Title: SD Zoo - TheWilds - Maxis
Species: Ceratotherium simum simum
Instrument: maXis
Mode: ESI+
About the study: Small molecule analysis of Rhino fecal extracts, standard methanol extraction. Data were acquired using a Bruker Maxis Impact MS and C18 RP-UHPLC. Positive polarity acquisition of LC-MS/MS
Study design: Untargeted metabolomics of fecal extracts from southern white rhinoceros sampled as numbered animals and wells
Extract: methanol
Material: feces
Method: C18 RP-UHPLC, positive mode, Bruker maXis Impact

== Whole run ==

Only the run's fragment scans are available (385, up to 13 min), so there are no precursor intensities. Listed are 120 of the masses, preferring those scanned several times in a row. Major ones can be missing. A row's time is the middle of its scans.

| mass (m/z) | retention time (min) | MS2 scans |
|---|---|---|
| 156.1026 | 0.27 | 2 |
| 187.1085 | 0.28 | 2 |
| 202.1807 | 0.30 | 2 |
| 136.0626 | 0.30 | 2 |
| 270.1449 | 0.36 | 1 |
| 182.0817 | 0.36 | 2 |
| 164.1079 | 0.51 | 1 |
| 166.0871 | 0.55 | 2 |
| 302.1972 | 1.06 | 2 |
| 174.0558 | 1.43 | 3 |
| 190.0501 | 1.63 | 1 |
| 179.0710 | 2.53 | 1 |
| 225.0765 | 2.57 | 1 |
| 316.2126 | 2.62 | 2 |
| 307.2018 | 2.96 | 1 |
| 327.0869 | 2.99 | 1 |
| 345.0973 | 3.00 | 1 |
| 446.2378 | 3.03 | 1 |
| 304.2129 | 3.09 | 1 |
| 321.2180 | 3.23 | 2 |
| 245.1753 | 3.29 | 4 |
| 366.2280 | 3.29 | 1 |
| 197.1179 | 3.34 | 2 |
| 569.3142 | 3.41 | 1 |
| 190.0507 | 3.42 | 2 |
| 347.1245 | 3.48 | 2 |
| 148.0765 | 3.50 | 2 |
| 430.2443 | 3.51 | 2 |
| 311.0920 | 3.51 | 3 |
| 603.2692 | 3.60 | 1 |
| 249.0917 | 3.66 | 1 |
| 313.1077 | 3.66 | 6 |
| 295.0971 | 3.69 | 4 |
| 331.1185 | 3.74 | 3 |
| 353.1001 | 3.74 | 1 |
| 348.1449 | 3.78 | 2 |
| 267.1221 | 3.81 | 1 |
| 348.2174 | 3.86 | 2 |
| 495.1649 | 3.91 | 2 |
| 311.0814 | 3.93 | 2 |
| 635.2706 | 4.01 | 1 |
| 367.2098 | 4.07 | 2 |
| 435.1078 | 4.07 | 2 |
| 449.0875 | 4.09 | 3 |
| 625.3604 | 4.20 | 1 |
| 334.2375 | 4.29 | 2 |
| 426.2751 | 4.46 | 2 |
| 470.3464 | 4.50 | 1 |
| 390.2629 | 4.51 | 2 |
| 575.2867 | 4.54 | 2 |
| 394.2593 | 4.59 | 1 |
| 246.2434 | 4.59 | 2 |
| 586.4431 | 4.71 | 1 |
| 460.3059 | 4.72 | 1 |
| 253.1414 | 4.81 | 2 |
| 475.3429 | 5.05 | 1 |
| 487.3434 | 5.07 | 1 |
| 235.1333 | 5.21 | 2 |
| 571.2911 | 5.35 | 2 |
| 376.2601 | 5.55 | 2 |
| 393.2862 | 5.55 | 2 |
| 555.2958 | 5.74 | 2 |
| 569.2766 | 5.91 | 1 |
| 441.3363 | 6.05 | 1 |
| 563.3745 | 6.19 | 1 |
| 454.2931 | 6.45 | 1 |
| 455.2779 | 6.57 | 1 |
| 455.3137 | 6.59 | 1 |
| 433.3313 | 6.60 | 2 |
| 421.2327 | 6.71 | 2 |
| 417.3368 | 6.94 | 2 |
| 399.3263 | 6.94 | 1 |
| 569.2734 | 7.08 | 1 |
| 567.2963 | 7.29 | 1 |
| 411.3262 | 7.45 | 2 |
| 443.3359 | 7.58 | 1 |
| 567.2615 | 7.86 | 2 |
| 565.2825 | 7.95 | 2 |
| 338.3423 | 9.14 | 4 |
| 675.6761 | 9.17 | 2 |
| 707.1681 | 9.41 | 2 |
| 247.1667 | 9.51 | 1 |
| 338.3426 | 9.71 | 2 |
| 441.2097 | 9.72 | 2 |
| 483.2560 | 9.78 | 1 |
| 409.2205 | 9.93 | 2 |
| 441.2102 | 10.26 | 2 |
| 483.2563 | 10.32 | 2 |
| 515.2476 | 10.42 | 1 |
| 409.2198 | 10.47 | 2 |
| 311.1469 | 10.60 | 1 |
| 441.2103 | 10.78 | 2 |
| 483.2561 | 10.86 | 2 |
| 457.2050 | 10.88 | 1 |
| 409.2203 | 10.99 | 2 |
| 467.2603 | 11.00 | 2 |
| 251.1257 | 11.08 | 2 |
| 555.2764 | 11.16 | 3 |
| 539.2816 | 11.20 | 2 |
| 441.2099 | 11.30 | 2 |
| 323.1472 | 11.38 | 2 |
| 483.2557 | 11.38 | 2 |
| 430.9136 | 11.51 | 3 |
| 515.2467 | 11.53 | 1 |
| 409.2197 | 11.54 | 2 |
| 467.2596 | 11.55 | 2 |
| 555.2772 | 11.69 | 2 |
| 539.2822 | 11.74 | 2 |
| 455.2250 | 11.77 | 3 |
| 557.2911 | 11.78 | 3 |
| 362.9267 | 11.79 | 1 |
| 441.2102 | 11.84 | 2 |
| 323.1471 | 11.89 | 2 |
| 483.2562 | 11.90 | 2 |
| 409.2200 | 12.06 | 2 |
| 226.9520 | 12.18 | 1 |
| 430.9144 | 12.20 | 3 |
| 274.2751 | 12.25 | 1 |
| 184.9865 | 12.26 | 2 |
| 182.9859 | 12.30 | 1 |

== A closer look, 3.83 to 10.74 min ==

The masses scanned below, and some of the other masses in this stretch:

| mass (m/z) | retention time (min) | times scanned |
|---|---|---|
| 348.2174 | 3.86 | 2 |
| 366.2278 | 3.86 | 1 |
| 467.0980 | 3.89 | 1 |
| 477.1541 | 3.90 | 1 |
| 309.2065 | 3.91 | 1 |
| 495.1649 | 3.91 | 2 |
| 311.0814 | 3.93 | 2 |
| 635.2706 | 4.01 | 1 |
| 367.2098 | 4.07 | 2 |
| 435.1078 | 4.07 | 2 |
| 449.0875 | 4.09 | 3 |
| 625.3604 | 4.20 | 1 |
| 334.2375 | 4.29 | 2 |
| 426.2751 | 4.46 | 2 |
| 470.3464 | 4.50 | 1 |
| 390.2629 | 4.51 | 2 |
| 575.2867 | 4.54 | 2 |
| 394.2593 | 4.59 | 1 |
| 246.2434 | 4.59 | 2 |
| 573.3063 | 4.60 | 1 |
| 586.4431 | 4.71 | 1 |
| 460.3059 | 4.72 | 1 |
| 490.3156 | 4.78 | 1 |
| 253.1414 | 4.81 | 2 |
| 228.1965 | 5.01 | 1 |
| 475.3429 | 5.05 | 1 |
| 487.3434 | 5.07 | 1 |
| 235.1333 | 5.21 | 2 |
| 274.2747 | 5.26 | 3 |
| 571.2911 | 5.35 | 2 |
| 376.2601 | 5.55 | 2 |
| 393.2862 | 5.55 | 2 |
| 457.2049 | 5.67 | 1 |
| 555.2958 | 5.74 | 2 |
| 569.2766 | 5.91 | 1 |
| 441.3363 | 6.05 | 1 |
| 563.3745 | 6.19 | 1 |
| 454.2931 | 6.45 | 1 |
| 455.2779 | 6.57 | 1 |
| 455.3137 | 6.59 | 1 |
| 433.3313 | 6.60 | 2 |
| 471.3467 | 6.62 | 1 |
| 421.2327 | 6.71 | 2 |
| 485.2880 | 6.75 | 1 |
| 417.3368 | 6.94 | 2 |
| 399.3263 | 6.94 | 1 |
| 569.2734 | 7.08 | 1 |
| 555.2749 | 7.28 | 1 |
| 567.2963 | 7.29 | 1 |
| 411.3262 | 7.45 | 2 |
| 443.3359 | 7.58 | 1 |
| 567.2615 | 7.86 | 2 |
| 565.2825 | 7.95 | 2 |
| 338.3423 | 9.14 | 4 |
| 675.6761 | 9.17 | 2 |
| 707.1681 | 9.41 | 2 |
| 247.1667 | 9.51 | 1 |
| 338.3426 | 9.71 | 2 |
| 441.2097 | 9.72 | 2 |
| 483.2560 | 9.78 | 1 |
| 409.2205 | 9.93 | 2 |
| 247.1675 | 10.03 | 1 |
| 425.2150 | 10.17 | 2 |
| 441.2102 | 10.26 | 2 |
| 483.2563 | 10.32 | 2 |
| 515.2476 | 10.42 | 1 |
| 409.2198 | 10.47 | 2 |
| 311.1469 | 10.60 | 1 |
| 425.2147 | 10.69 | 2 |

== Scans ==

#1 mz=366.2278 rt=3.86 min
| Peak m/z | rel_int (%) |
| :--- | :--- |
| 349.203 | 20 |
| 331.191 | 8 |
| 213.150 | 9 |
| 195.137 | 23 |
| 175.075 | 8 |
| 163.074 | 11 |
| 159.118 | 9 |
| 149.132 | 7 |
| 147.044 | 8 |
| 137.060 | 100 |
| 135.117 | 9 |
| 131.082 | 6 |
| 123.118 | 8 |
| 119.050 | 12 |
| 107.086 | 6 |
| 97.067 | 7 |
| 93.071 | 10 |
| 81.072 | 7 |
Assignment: Ion C20H32NO5+, likely [M+NH4]+ of C20H28O5; structure open.
Fragment ions:
  93.071 = C7H9+
  97.067 = C6H9O+
  107.086 = C8H11+
  119.050 = C8H7O+
  123.118 = C9H15+
  135.117 = C10H15+
  147.044 = C9H7O2+
  149.132 = C11H17+
  159.118 = C12H15+
  175.075 = C11H11O2+ loss of C9H21NO3
  213.150 = C12H21O3+ loss of C8H11NO2
  331.191 = C20H27O4+ loss of H2O + NH3
  349.203 = C20H29O5+ loss of NH3

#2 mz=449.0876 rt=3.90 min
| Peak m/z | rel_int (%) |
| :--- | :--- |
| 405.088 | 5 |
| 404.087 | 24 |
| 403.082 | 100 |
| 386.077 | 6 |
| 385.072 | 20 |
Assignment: Ion C24H17O9+, likely [M+H]+ of C24H16O9; structure open.
Structure candidates for C24H16O9 [M+H]+, most likely first:
  CC(C(=O)O)c1c(O)cc2c(c1C(=O)O)C1(OC(=O)c3ccccc31)c1ccc(O)cc1O2 (0.04)
  11-O-Demethyl-6-deoxypradinone I, Cc1cc2c(c(O)c1C(=O)O)-c1c(cc3c(c1O)C(=O)c1cc(O)cc(O)c1C3=O)CC2O (0.04)
  CC(C(=O)O)c1ccc2c(c1C(=O)O)C(=O)OC21c2ccc(O)cc2Oc2cc(O)ccc21 (0.04)
  none of these (0.88)
Fragment ions:
  385.072 = C23H13O6+ loss of CH2O2 + H2O
  403.082 = C23H15O7+ loss of CH2O2

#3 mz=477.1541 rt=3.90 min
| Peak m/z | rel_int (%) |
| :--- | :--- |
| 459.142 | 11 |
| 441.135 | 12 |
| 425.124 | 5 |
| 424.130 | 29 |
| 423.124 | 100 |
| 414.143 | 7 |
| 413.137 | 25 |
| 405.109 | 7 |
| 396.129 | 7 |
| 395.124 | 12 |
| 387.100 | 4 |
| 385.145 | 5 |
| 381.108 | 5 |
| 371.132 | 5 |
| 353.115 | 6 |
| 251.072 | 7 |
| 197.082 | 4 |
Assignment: Ion C27H25O8+, likely [M+H]+ of C27H24O8; structure open.
Fragment ions:
  197.082 = C10H13O4+
  251.072 = C16H11O3+
  371.132 = C24H19O4+ loss of C3H6O4
  385.145 = C25H21O4+ loss of C2H4O4
  387.100 = C27H15O3+
  413.137 = C26H21O5+ loss of CH2O2 + H2O
  423.124 = C27H19O5+ loss of 3 H2O
  425.124 = C23H21O8+ loss of C4H4
  441.135 = C27H21O6+ loss of 2 H2O
  459.142 = C27H23O7+ loss of H2O

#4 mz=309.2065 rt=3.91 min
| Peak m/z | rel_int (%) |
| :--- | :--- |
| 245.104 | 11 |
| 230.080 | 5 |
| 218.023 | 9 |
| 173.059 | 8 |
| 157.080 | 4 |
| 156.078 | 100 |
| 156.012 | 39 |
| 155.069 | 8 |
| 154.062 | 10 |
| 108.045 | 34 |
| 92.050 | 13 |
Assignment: Tentative composition C18H29O4+. A better scan would help confirm this.

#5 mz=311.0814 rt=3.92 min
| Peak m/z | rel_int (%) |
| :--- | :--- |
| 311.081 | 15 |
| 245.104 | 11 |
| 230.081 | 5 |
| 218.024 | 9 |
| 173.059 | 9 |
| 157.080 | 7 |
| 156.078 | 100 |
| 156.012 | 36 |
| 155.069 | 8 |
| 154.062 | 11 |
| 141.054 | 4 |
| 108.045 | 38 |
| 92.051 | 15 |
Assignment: [M+H]+ of C12H14N4O4S, probably Sulfadimethoxine, COc1cc(NS(=O)(=O)c2ccc(N)cc2)nc(OC)n1. Likely class: Benzene and substituted derivatives.
Structure candidates for C12H14N4O4S [M+H]+, most likely first:
  Sulfadimethoxine, COc1cc(NS(=O)(=O)c2ccc(N)cc2)nc(OC)n1 (0.79)
  sulphamoprine, COc1cc(OC)nc(NS(=O)(=O)c2ccc(N)cc2)n1 (0.09)
  Sulfadoxine, COc1ncnc(NS(=O)(=O)c2ccc(N)cc2)c1OC (0.05)
  none of these (0.07)
Fragment ions:
  92.051 = C6H6N+
  108.045 = C6H6NO+
  154.062 = C6H8N3O2+ loss of C6H7NO2S
  156.012 = C6H6NO2S+ loss of C6H9N3O2
  156.078 = C6H10N3O2+ loss of C6H5NO2S
  218.024 = C6H8N3O4S+ loss of C6H7N
  245.104 = C12H13N4O2+ loss of H2O2S
  311.081 = C12H15N4O4S+ (precursor)

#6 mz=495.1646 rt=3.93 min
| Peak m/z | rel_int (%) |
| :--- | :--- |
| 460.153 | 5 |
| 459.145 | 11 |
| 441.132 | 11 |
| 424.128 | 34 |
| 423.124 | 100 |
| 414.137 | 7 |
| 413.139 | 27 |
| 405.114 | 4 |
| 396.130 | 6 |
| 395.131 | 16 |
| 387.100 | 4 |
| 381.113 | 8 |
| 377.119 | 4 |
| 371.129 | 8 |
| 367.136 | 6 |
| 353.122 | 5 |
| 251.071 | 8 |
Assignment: Tentative composition C27H27O9+.
Fragment ions:
  251.071 = C16H11O3+
  367.136 = C25H19O3+
  371.129 = C24H19O4+ loss of C3H8O5
  377.119 = C26H17O3+
  381.113 = C25H17O4+
  395.131 = C26H19O4+
  405.114 = C27H17O4+
  413.139 = C26H21O5+
  423.124 = C27H19O5+
  441.132 = C27H21O6+ loss of 3 H2O
  459.145 = C27H23O7+ loss of 2 H2O

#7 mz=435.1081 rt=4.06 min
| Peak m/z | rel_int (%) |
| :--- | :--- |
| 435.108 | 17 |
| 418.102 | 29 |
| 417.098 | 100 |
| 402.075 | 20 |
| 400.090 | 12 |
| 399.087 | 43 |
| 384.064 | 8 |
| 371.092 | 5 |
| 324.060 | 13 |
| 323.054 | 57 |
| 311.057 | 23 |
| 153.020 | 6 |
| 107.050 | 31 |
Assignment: Ion C24H19O8+, likely [M+H]+ of C24H18O8; structure open.
Fragment ions:
  107.050 = C7H7O+
  153.020 = C7H5O4+
  311.057 = C17H11O6+ loss of C7H8O2
  323.054 = C18H11O6+ loss of C6H8O2
  371.092 = C23H15O5+ loss of CH2O2 + H2O
  399.087 = C24H15O6+ loss of 2 H2O
  417.098 = C24H17O7+ loss of H2O
  435.108 = C24H19O8+ (precursor)

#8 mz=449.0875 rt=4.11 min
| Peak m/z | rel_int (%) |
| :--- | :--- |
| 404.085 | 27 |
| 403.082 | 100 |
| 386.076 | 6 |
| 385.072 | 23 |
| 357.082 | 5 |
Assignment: Ion C24H17O9+, likely [M+H]+ of C24H16O9; structure open.
Structure candidates for C24H16O9 [M+H]+, most likely first:
  CC(C(=O)O)c1c(O)cc2c(c1C(=O)O)C1(OC(=O)c3ccccc31)c1ccc(O)cc1O2 (0.04)
  11-O-Demethyl-6-deoxypradinone I, Cc1cc2c(c(O)c1C(=O)O)-c1c(cc3c(c1O)C(=O)c1cc(O)cc(O)c1C3=O)CC2O (0.04)
  CC(C(=O)O)c1ccc2c(c1C(=O)O)C(=O)OC21c2ccc(O)cc2Oc2cc(O)ccc21 (0.04)
  none of these (0.88)
Fragment ions:
  385.072 = C23H13O6+ loss of CH2O2 + H2O
  403.082 = C23H15O7+ loss of CH2O2

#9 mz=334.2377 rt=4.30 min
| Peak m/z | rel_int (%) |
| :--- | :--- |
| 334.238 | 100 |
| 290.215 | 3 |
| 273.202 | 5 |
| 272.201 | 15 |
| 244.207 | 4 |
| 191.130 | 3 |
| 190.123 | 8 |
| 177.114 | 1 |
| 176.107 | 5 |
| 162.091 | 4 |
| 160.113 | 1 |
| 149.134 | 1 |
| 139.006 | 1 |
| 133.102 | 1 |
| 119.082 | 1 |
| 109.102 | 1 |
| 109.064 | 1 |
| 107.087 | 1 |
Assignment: Ion C20H32NO3+, likely [M+H]+ of C20H31NO3; structure open.
Fragment ions:
  107.087 = C8H11+
  109.064 = C7H9O+
  109.102 = C8H13+
  133.102 = C10H13+
  149.134 = C11H17+ loss of C9H15NO3
  160.113 = C11H14N+ loss of C9H18O3
  162.091 = C10H12NO+ loss of C10H20O2
  176.107 = C11H14NO+ loss of C9H18O2
  190.123 = C12H16NO+ loss of C8H16O2
  244.207 = C17H26N+ loss of C3H6O3
  272.201 = C18H26NO+ loss of C2H6O2
  290.215 = C18H28NO2+ loss of C2H4O
  334.238 = C20H32NO3+ (precursor)

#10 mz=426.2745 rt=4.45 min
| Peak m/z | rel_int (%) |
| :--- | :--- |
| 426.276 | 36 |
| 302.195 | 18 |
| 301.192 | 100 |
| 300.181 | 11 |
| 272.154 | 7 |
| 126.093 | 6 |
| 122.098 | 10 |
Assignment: Tentative composition C25H36N3O3+.
Fragment ions:
  122.098 = C8H12N+
  126.093 = C7H12NO+
  301.192 = C18H25N2O2+ loss of C7H11NO
  426.276 = C25H36N3O3+ (precursor)

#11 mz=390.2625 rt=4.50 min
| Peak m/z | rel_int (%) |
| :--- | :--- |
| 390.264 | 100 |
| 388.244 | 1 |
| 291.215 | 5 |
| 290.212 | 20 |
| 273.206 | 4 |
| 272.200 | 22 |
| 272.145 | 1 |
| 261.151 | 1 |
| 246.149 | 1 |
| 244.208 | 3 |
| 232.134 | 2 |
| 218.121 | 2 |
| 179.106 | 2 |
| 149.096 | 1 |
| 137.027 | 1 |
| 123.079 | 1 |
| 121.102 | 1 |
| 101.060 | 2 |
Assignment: Ion C23H36NO4+, likely [M+H]+ of C23H35NO4; structure open.
Fragment ions:
  101.060 = C5H9O2+
  121.102 = C9H13+
  149.096 = C10H13O+
  218.121 = C13H16NO2+ loss of C10H20O2
  232.134 = C14H18NO2+ loss of C9H18O2
  244.208 = C17H26N+ loss of C6H10O4
  246.149 = C15H20NO2+ loss of C8H16O2
  261.151 = C16H21O3+ loss of C7H15NO
  290.212 = C18H28NO2+ loss of C5H8O2
  390.264 = C23H36NO4+ (precursor)

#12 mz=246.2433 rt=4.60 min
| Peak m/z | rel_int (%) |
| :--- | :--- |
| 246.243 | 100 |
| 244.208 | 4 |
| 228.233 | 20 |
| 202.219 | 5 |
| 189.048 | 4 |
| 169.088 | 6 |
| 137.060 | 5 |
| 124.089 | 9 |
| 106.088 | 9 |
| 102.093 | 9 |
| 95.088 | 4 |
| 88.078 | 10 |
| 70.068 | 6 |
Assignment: Composition C14H32NO2+; not identified further.
Structure candidates, most likely first:
  2-[decyl(2-hydroxyethyl)amino]ethanol, CCCCCCCCCCN(CCO)CCO as [M+H]+ (0.45)
  Myristic acid, CCCCCCCCCCCCCC(=O)O as [M+NH4]+ (0.07)
  none of these (0.48)
Fragment ions:
  88.078 = C4H10NO+ loss of C10H22O
  95.088 = C7H11+
  102.093 = C5H12NO+ loss of C9H20O
  106.088 = C4H12NO2+ loss of C10H20
  202.219 = C12H28NO+ loss of C2H4O
  228.233 = C14H30NO+ loss of H2O
  246.243 = C14H32NO2+ (precursor)

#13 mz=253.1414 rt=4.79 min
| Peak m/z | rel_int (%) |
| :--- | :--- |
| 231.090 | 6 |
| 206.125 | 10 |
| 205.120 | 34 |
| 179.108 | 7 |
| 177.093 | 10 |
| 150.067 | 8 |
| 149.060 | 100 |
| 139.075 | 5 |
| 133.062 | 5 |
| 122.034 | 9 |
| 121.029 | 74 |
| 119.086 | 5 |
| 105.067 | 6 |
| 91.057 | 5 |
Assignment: Composition C12H22NaO4+; not identified further. This ion alone may not settle the call.

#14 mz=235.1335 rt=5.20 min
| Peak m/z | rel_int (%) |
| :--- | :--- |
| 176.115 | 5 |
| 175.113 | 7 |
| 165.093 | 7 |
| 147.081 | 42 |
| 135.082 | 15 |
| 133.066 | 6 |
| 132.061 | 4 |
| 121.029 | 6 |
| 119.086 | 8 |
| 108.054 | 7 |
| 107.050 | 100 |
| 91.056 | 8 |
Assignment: Composition C14H19O3+; not identified further.
Fragment ions:
  91.056 = C7H7+ loss of C7H12O3
  107.050 = C7H7O+ loss of C7H12O2
  119.086 = C9H11+ loss of C5H8O3
  121.029 = C7H5O2+ loss of C7H14O
  133.066 = C9H9O+ loss of C5H10O2
  135.082 = C9H11O+ loss of C5H8O2
  147.081 = C10H11O+ loss of C4H8O2
  165.093 = C10H13O2+ loss of C4H6O
  175.113 = C12H15O+ loss of C2H4O2

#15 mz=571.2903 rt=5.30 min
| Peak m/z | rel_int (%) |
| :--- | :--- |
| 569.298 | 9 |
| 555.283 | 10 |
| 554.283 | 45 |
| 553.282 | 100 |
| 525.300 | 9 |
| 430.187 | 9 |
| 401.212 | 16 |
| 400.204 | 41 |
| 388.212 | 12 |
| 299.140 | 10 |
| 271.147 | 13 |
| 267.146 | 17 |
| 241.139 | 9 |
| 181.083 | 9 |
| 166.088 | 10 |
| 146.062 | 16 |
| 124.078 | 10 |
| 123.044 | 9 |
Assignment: Ion C33H39N4O5+, likely [M+H]+ of C33H38N4O5; structure open.
Fragment ions:
  124.078 = C7H10NO+
  146.062 = C9H8NO+
  166.088 = C9H12NO2+
  181.083 = C5H13N2O5+
  267.146 = C12H19N4O3+
  430.187 = C30H24NO2+
  553.282 = C33H37N4O4+ loss of H2O

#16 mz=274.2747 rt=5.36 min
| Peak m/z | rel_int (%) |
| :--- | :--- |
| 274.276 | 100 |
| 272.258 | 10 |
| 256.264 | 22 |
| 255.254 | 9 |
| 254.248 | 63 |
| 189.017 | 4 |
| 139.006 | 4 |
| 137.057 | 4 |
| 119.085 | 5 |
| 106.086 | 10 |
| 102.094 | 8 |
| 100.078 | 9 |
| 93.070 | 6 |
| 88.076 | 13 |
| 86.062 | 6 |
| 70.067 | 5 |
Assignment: Composition C16H36NO2+; not identified further.

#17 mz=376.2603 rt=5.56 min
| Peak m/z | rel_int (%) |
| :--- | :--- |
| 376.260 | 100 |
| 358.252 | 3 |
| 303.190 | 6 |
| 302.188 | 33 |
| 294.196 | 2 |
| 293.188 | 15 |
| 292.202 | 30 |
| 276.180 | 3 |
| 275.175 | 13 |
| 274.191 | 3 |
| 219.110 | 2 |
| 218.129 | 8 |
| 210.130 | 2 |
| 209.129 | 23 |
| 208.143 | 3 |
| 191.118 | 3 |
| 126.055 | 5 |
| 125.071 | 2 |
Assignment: [M+H]+ of C21H33N3O3, probably CC(C)(C)C(=O)Nc1cc(NC(=O)C(C)(C)C)cc(NC(=O)C(C)(C)C)c1. Likely class: Benzene and substituted derivatives.
Structure candidates for C21H33N3O3 [M+H]+, most likely first:
  CC(C)(C)C(=O)Nc1cc(NC(=O)C(C)(C)C)cc(NC(=O)C(C)(C)C)c1 (0.70)
  none of these (0.30)
Fragment ions:
  125.071 = C6H9N2O+
  126.055 = C6H8NO2+
  191.118 = C11H15N2O+ loss of C10H19NO2
  209.129 = C11H17N2O2+ loss of C10H17NO
  218.129 = C12H16N3O+ loss of C9H18O2
  274.191 = C16H24N3O+ loss of C5H10O2
  275.175 = C16H23N2O2+ loss of C5H11NO
  292.202 = C16H26N3O2+ loss of C5H8O
  293.188 = C16H25N2O3+ loss of C5H9N
  302.188 = C17H24N3O2+ loss of C4H10O
  358.252 = C21H32N3O2+ loss of H2O
  376.260 = C21H34N3O3+ (precursor)

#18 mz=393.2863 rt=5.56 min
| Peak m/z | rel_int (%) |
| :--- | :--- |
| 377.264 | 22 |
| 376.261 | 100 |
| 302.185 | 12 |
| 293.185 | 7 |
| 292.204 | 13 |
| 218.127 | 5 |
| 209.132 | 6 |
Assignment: Elutes with scan 17, and together they fit one molecule, C21H33N3O3, as [M+H]+ there and [M+NH4]+ here. [M+NH4]+ of C21H33N3O3; best candidate, uncertain: CC(C)(C)C(=O)Nc1cc(NC(=O)C(C)(C)C)cc(NC(=O)C(C)(C)C)c1. Likely class: Benzene and substituted derivatives.
Structure candidates for C21H33N3O3 [M+NH4]+, most likely first:
  CC(C)(C)C(=O)Nc1cc(NC(=O)C(C)(C)C)cc(NC(=O)C(C)(C)C)c1 (0.66)
  N-[3,5-bis(2-methylbutanoylamino)phenyl]-2-methylbutanamide, CCC(C)C(=O)Nc1cc(NC(=O)C(C)CC)cc(NC(=O)C(C)CC)c1 (0.05)
  none of these (0.29)
Fragment ions:
  209.132 = C16H17+
  292.204 = C16H26N3O2+ loss of C5H11NO
  293.185 = C16H25N2O3+ loss of C5H12N2
  376.261 = C21H34N3O3+ loss of NH3

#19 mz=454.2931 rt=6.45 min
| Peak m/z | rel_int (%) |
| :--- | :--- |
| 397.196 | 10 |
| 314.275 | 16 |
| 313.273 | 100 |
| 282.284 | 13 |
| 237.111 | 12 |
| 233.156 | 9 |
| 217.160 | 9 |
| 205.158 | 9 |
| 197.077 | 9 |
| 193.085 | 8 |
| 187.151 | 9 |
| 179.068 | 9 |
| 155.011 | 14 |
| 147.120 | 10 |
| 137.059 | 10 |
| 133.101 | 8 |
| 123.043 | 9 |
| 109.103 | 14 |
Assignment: Level 3: LPE 16:0 | C21H44NO7P | [M+H]+.
Fragment ions:
  109.103 = C8H13+
  133.101 = C10H13+
  155.011 = C3H8O5P+
  187.151 = C14H19+
  193.085 = C11H13O3+
  205.158 = C14H21O+
  217.160 = C15H21O+
  233.156 = C15H21O2+
  313.273 = C19H37O3+ loss of C2H8NO4P

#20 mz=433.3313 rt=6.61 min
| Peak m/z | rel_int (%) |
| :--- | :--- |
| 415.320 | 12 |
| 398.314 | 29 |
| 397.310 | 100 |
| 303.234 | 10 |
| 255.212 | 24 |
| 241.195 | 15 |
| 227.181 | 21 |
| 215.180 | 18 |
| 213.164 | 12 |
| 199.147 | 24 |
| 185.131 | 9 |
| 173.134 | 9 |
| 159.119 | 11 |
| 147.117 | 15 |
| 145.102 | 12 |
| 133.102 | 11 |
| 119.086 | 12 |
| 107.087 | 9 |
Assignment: Composition C27H45O4+; not identified further. Likely class: Steroids and steroid derivatives.
Fragment ions:
  107.087 = C8H11+
  119.086 = C9H11+
  133.102 = C10H13+
  145.102 = C11H13+
  147.117 = C11H15+
  159.119 = C12H15+
  173.134 = C13H17+
  199.147 = C15H19+
  213.164 = C16H21+
  215.180 = C16H23+
  227.181 = C17H23+
  241.195 = C18H25+ loss of C9H20O4
  255.212 = C19H27+ loss of C8H18O4
  303.234 = C20H31O2+ loss of C7H14O2
  397.310 = C27H41O2+ loss of 2 H2O
  415.320 = C27H43O3+ loss of H2O

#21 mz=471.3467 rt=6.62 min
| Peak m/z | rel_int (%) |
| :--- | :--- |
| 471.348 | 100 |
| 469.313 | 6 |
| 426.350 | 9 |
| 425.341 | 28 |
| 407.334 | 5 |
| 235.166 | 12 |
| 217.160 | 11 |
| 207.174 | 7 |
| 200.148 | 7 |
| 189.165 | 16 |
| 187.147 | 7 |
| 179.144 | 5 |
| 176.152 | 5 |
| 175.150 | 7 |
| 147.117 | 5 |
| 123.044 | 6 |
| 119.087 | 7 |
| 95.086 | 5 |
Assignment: Composition C30H47O4+; not identified further.
Fragment ions:
  95.086 = C7H11+
  119.087 = C9H11+
  147.117 = C11H15+
  175.150 = C13H19+
  179.144 = C12H19O+
  189.165 = C14H21+
  207.174 = C14H23O+
  217.160 = C15H21O+
  407.334 = C29H43O+ loss of CH2O2 + H2O
  425.341 = C29H45O2+ loss of CH2O2
  471.348 = C30H47O4+ (precursor)

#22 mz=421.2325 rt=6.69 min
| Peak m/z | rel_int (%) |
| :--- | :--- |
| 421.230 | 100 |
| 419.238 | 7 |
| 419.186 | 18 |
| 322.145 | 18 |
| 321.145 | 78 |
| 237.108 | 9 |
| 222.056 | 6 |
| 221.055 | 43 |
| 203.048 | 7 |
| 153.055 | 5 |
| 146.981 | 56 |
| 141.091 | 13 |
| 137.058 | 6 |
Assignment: Ion C18H39NaO7P+, likely [M+Na]+ of C18H39O7P; structure open. Likely class: Organic phosphoric acids and derivatives.
Structure candidates for C18H39O7P [M+Na]+, most likely first:
  Tri(butoxyethyl)phosphate, CCCCOCCOP(=O)(OCCOCCCC)OCCOCCCC (0.17)
  none of these (0.83)
Fragment ions:
  146.981 = C2H5NaO4P+
  153.055 = C8H9O3+
  221.055 = C6H15NaO5P+
  321.145 = C12H27NaO6P+ loss of C6H12O
  421.230 = C18H39NaO7P+ (precursor)

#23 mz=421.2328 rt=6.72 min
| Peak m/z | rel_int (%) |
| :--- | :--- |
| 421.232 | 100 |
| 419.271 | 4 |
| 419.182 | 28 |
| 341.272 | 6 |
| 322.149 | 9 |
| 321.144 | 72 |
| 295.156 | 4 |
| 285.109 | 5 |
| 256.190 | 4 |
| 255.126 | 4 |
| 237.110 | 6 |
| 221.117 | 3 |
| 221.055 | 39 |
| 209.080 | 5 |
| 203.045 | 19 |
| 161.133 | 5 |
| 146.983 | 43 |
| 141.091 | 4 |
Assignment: Ion C18H39NaO7P+, likely [M+Na]+ of C18H39O7P; structure open. Likely class: Organic phosphoric acids and derivatives.
Structure candidates for C18H39O7P [M+Na]+, most likely first:
  Tri(butoxyethyl)phosphate, CCCCOCCOP(=O)(OCCOCCCC)OCCOCCCC (0.16)
  none of these (0.84)
Fragment ions:
  146.983 = C2H5NaO4P+
  161.133 = C12H17+
  203.045 = C6H13NaO4P+
  285.109 = C10H22O7P+ loss of C8H17Na
  321.144 = C12H27NaO6P+ loss of C6H12O
  341.272 = C18H38NaO4+ loss of HPO3
  421.232 = C18H39NaO7P+ (precursor)

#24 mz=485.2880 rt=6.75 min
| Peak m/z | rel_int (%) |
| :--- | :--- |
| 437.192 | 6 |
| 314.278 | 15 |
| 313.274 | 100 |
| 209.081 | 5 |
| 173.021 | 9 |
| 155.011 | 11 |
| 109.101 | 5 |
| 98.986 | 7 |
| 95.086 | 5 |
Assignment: Tentative: LPG 16:0 (C22H45O9P, [M+H]+). (lysophosphatidylglycerol).
Fragment ions:
  109.101 = C8H13+
  155.011 = C3H8O5P+
  173.021 = C3H10O6P+
  313.274 = C19H37O3+ loss of C3H9O6P

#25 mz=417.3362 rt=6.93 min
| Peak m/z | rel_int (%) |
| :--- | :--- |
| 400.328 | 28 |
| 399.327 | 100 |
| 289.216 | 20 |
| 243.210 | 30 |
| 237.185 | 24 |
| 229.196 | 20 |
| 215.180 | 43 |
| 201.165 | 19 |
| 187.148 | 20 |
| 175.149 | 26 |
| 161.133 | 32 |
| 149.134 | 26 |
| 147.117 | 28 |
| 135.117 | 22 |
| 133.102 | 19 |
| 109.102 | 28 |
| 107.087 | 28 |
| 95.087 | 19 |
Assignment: Composition C27H45O3+; not identified further. Likely class: Steroids and steroid derivatives.
Fragment ions:
  95.087 = C7H11+
  107.087 = C8H11+
  109.102 = C8H13+
  133.102 = C10H13+
  135.117 = C10H15+
  147.117 = C11H15+
  149.134 = C11H17+
  161.133 = C12H17+
  175.149 = C13H19+
  187.148 = C14H19+
  201.165 = C15H21+
  215.180 = C16H23+
  229.196 = C17H25+ loss of C10H20O3
  237.185 = C15H25O2+ loss of C12H20O
  243.210 = C18H27+ loss of C9H18O3
  289.216 = C19H29O2+ loss of C8H16O
  399.327 = C27H43O2+ loss of H2O

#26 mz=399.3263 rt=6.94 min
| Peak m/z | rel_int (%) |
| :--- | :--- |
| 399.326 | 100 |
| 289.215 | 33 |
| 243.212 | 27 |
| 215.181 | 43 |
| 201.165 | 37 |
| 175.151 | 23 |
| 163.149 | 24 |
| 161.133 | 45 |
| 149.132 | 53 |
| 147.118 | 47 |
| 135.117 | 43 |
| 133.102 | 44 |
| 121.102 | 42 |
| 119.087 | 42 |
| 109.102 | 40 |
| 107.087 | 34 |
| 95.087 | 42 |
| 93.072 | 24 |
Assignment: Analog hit: 5beta-Cholestane-3alpha,7alpha,26-triol | CC(CO)CCCC(C)C1CCC2C3C(O)CC4CC(O)CCC4(C)C3CCC12C | [M+H-2H2O]+ | delta +13.9793 | +O -H2. (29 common, 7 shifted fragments) That gives C27H43O2+. Suggests CH2 oxidized to a carbonyl. The link is tentative.
Fragment ions:
  95.087 = C7H11+
  107.087 = C8H11+
  109.102 = C8H13+
  119.087 = C9H11+
  121.102 = C9H13+
  133.102 = C10H13+
  135.117 = C10H15+
  147.118 = C11H15+
  149.132 = C11H17+
  161.133 = C12H17+
  163.149 = C12H19+
  175.151 = C13H19+
  201.165 = C15H21+ loss of C12H22O2
  215.181 = C16H23+ loss of C11H20O2
  243.212 = C18H27+ loss of C9H16O2
  289.215 = C19H29O2+ loss of C8H14
  399.326 = C27H43O2+ (precursor)

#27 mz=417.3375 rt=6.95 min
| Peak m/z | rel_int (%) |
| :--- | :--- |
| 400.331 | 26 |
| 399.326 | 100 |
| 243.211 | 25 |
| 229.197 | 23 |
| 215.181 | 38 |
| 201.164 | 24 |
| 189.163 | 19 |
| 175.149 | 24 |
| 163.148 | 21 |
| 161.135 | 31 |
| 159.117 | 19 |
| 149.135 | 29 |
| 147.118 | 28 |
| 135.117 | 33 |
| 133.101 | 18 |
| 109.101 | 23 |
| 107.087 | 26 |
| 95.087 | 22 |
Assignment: Composition C27H45O3+; not identified further. Likely class: Steroids and steroid derivatives.
Fragment ions:
  95.087 = C7H11+
  107.087 = C8H11+
  109.101 = C8H13+
  133.101 = C10H13+
  135.117 = C10H15+
  147.118 = C11H15+
  149.135 = C11H17+
  159.117 = C12H15+
  161.135 = C12H17+
  163.148 = C12H19+
  175.149 = C13H19+
  189.163 = C14H21+
  201.164 = C15H21+
  215.181 = C16H23+
  229.197 = C17H25+ loss of C10H20O3
  243.211 = C18H27+ loss of C9H18O3
  399.326 = C27H43O2+ loss of H2O

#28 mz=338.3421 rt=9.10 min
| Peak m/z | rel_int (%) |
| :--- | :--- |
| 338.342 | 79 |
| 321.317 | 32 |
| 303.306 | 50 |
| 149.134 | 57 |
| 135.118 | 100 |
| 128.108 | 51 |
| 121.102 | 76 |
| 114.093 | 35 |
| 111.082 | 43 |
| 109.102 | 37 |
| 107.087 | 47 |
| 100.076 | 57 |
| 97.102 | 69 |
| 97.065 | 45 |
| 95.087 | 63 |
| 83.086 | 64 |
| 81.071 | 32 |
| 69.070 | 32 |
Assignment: Composition C22H44NO+; not identified further. Likely class: Fatty Acyls.
Fragment ions:
  69.070 = C5H9+
  81.071 = C6H9+
  83.086 = C6H11+
  95.087 = C7H11+
  97.065 = C6H9O+
  97.102 = C7H13+
  100.076 = C5H10NO+
  107.087 = C8H11+
  109.102 = C8H13+
  111.082 = C7H11O+
  114.093 = C6H12NO+
  121.102 = C9H13+
  128.108 = C7H14NO+
  135.118 = C10H15+
  149.134 = C11H17+
  303.306 = C22H39+ loss of H2O + NH3
  321.317 = C22H41O+ loss of NH3
  338.342 = C22H44NO+ (precursor)

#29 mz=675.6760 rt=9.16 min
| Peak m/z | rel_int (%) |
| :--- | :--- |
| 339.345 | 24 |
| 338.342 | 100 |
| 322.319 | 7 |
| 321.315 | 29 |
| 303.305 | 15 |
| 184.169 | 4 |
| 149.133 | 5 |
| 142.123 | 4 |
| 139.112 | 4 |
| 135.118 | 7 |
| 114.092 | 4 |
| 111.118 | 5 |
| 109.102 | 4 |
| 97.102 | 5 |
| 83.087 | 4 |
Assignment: Composition C44H87N2O2+; not identified further. Likely class: Fatty Acyls.
Fragment ions:
  83.087 = C6H11+
  97.102 = C7H13+
  109.102 = C8H13+
  111.118 = C8H15+
  114.092 = C6H12NO+
  135.118 = C10H15+
  139.112 = C9H15O+
  142.123 = C8H16NO+
  149.133 = C11H17+
  184.169 = C11H22NO+
  321.315 = C22H41O+
  338.342 = C22H44NO+

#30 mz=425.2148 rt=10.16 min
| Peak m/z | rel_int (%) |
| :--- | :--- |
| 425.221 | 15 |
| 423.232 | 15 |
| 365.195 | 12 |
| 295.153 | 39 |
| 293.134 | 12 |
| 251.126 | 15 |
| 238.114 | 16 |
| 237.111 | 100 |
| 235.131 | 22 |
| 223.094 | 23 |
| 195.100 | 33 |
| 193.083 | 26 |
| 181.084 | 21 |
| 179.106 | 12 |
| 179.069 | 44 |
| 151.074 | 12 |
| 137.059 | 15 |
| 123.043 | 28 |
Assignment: Ion C20H34NaO8+, likely [M+Na]+ of C20H34O8; structure open.
Fragment ions:
  151.074 = C7H12NaO2+
  179.069 = C8H12NaO3+
  179.106 = C9H16NaO2+
  181.084 = C8H14NaO3+
  193.083 = C9H14NaO3+
  195.100 = C9H16NaO3+
  223.094 = C10H16NaO4+
  235.131 = C12H20NaO3+ loss of C8H14O5
  251.126 = C12H20NaO4+ loss of C8H14O4
  365.195 = C18H30NaO6+ loss of C2H4O2
  425.221 = C20H34NaO8+ (precursor)

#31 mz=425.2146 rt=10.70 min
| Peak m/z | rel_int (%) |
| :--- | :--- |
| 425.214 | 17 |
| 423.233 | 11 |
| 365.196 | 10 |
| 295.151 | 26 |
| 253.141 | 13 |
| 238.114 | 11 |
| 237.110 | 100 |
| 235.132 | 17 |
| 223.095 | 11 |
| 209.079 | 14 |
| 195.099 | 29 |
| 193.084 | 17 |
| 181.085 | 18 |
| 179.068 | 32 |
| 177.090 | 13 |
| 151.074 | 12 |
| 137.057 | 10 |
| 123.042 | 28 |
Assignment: Ion C20H34NaO8+, likely [M+Na]+ of C20H34O8; structure open.
Fragment ions:
  151.074 = C7H12NaO2+
  177.090 = C9H14NaO2+
  179.068 = C8H12NaO3+
  181.085 = C8H14NaO3+
  193.084 = C9H14NaO3+
  195.099 = C9H16NaO3+
  209.079 = C9H14NaO4+
  223.095 = C10H16NaO4+
  235.132 = C12H20NaO3+ loss of C8H14O5
  253.141 = C12H22NaO4+ loss of C8H12O4
  295.151 = C14H24NaO5+ loss of C6H10O3
  365.196 = C18H30NaO6+ loss of C2H4O2
  425.214 = C20H34NaO8+ (precursor)

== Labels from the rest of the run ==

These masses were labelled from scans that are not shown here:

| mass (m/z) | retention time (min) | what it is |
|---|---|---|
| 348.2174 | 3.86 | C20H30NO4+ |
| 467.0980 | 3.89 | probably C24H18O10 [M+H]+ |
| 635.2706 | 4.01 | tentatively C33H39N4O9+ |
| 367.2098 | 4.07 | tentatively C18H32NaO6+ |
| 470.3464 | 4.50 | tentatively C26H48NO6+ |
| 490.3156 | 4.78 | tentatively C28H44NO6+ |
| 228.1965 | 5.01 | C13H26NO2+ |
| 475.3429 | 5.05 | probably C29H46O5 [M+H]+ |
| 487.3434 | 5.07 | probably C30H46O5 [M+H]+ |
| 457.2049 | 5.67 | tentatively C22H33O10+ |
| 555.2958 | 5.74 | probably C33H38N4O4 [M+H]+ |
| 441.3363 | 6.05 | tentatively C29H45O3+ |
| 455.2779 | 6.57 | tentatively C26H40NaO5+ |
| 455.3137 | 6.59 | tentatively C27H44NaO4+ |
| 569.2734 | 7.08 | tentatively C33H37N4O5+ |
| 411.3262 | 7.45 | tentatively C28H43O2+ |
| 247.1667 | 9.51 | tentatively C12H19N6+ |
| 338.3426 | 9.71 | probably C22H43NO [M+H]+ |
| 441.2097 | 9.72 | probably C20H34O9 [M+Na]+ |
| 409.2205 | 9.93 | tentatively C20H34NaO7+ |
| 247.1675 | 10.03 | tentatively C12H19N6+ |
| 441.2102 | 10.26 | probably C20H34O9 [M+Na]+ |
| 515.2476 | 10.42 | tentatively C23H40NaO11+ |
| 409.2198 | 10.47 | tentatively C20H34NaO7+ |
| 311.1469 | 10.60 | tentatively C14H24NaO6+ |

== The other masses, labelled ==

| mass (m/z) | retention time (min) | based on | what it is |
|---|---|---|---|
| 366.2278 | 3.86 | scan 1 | probably C20H28O5 [M+NH4]+ |
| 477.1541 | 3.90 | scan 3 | probably C27H24O8 [M+H]+ |
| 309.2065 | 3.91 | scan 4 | tentatively C18H29O4+ |
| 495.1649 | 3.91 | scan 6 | tentatively C27H27O9+ |
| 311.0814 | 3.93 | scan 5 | likely Sulfadimethoxine, C12H14N4O4S [M+H]+, often an added standard |
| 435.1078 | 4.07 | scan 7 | probably C24H18O8 [M+H]+ |
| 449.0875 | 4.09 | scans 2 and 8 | probably C24H16O9 [M+H]+ |
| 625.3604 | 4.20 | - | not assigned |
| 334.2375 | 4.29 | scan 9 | probably C20H31NO3 [M+H]+ |
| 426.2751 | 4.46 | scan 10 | tentatively C25H36N3O3+ |
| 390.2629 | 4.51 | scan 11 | probably C23H35NO4 [M+H]+ |
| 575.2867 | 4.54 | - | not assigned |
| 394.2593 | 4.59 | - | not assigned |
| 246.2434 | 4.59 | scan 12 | C14H32NO2+ |
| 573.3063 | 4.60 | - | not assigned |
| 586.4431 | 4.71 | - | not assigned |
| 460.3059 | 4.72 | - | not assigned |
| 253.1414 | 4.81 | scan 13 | probably C12H22NaO4+ |
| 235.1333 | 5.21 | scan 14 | C14H19O3+ |
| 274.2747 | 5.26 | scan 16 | probably C16H36NO2+ |
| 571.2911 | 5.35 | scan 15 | probably C33H38N4O5 [M+H]+ |
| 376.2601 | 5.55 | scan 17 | likely CC(C)(C)C(=O)Nc1cc(NC(=O)C(C)(C)C)cc(NC(=O)C(C)(C)C)c1, C21H33N3O3 [M+H]+, usually a lab contaminant |
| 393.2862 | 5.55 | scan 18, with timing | probably [M+NH4]+ of the molecule that gives 376.2601 (C21H33N3O3), usually a lab contaminant |
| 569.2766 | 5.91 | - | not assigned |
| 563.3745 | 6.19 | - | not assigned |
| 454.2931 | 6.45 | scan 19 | LPE 16:0, C21H44NO7P [M+H]+ |
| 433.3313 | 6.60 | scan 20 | C27H45O4+ |
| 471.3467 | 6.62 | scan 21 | C30H47O4+ |
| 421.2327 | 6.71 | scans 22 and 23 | probably C18H39O7P [M+Na]+ |
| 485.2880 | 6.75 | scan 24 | tentatively LPG 16:0 or an isomer, C22H45O9P [M+H]+ |
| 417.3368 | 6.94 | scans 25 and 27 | C27H45O3+ |
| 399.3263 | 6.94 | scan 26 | C27H43O2+ |
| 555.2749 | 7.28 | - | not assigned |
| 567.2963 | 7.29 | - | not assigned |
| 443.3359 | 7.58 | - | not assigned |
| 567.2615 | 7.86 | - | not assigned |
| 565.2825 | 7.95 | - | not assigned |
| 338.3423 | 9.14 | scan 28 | C22H44NO+ |
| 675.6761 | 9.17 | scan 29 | C44H87N2O2+ |
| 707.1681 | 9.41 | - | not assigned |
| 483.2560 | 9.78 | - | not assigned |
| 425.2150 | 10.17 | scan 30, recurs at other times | probably C20H34O8 [M+Na]+ (perhaps background, or a peak's tail) |
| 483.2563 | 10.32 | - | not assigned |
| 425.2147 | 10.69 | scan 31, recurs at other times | probably C20H34O8 [M+Na]+ (perhaps background, or a peak's tail) |

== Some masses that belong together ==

- At 5.55 min, 2 masses probably come from one molecule, likely CC(C)(C)C(=O)Nc1cc(NC(=O)C(C)(C)C)cc(NC(=O)C(C)(C)C)c1 (C21H33N3O3), usually a lab contaminant: 376.2601 [M+H]+ and 393.2862 [M+NH4]+.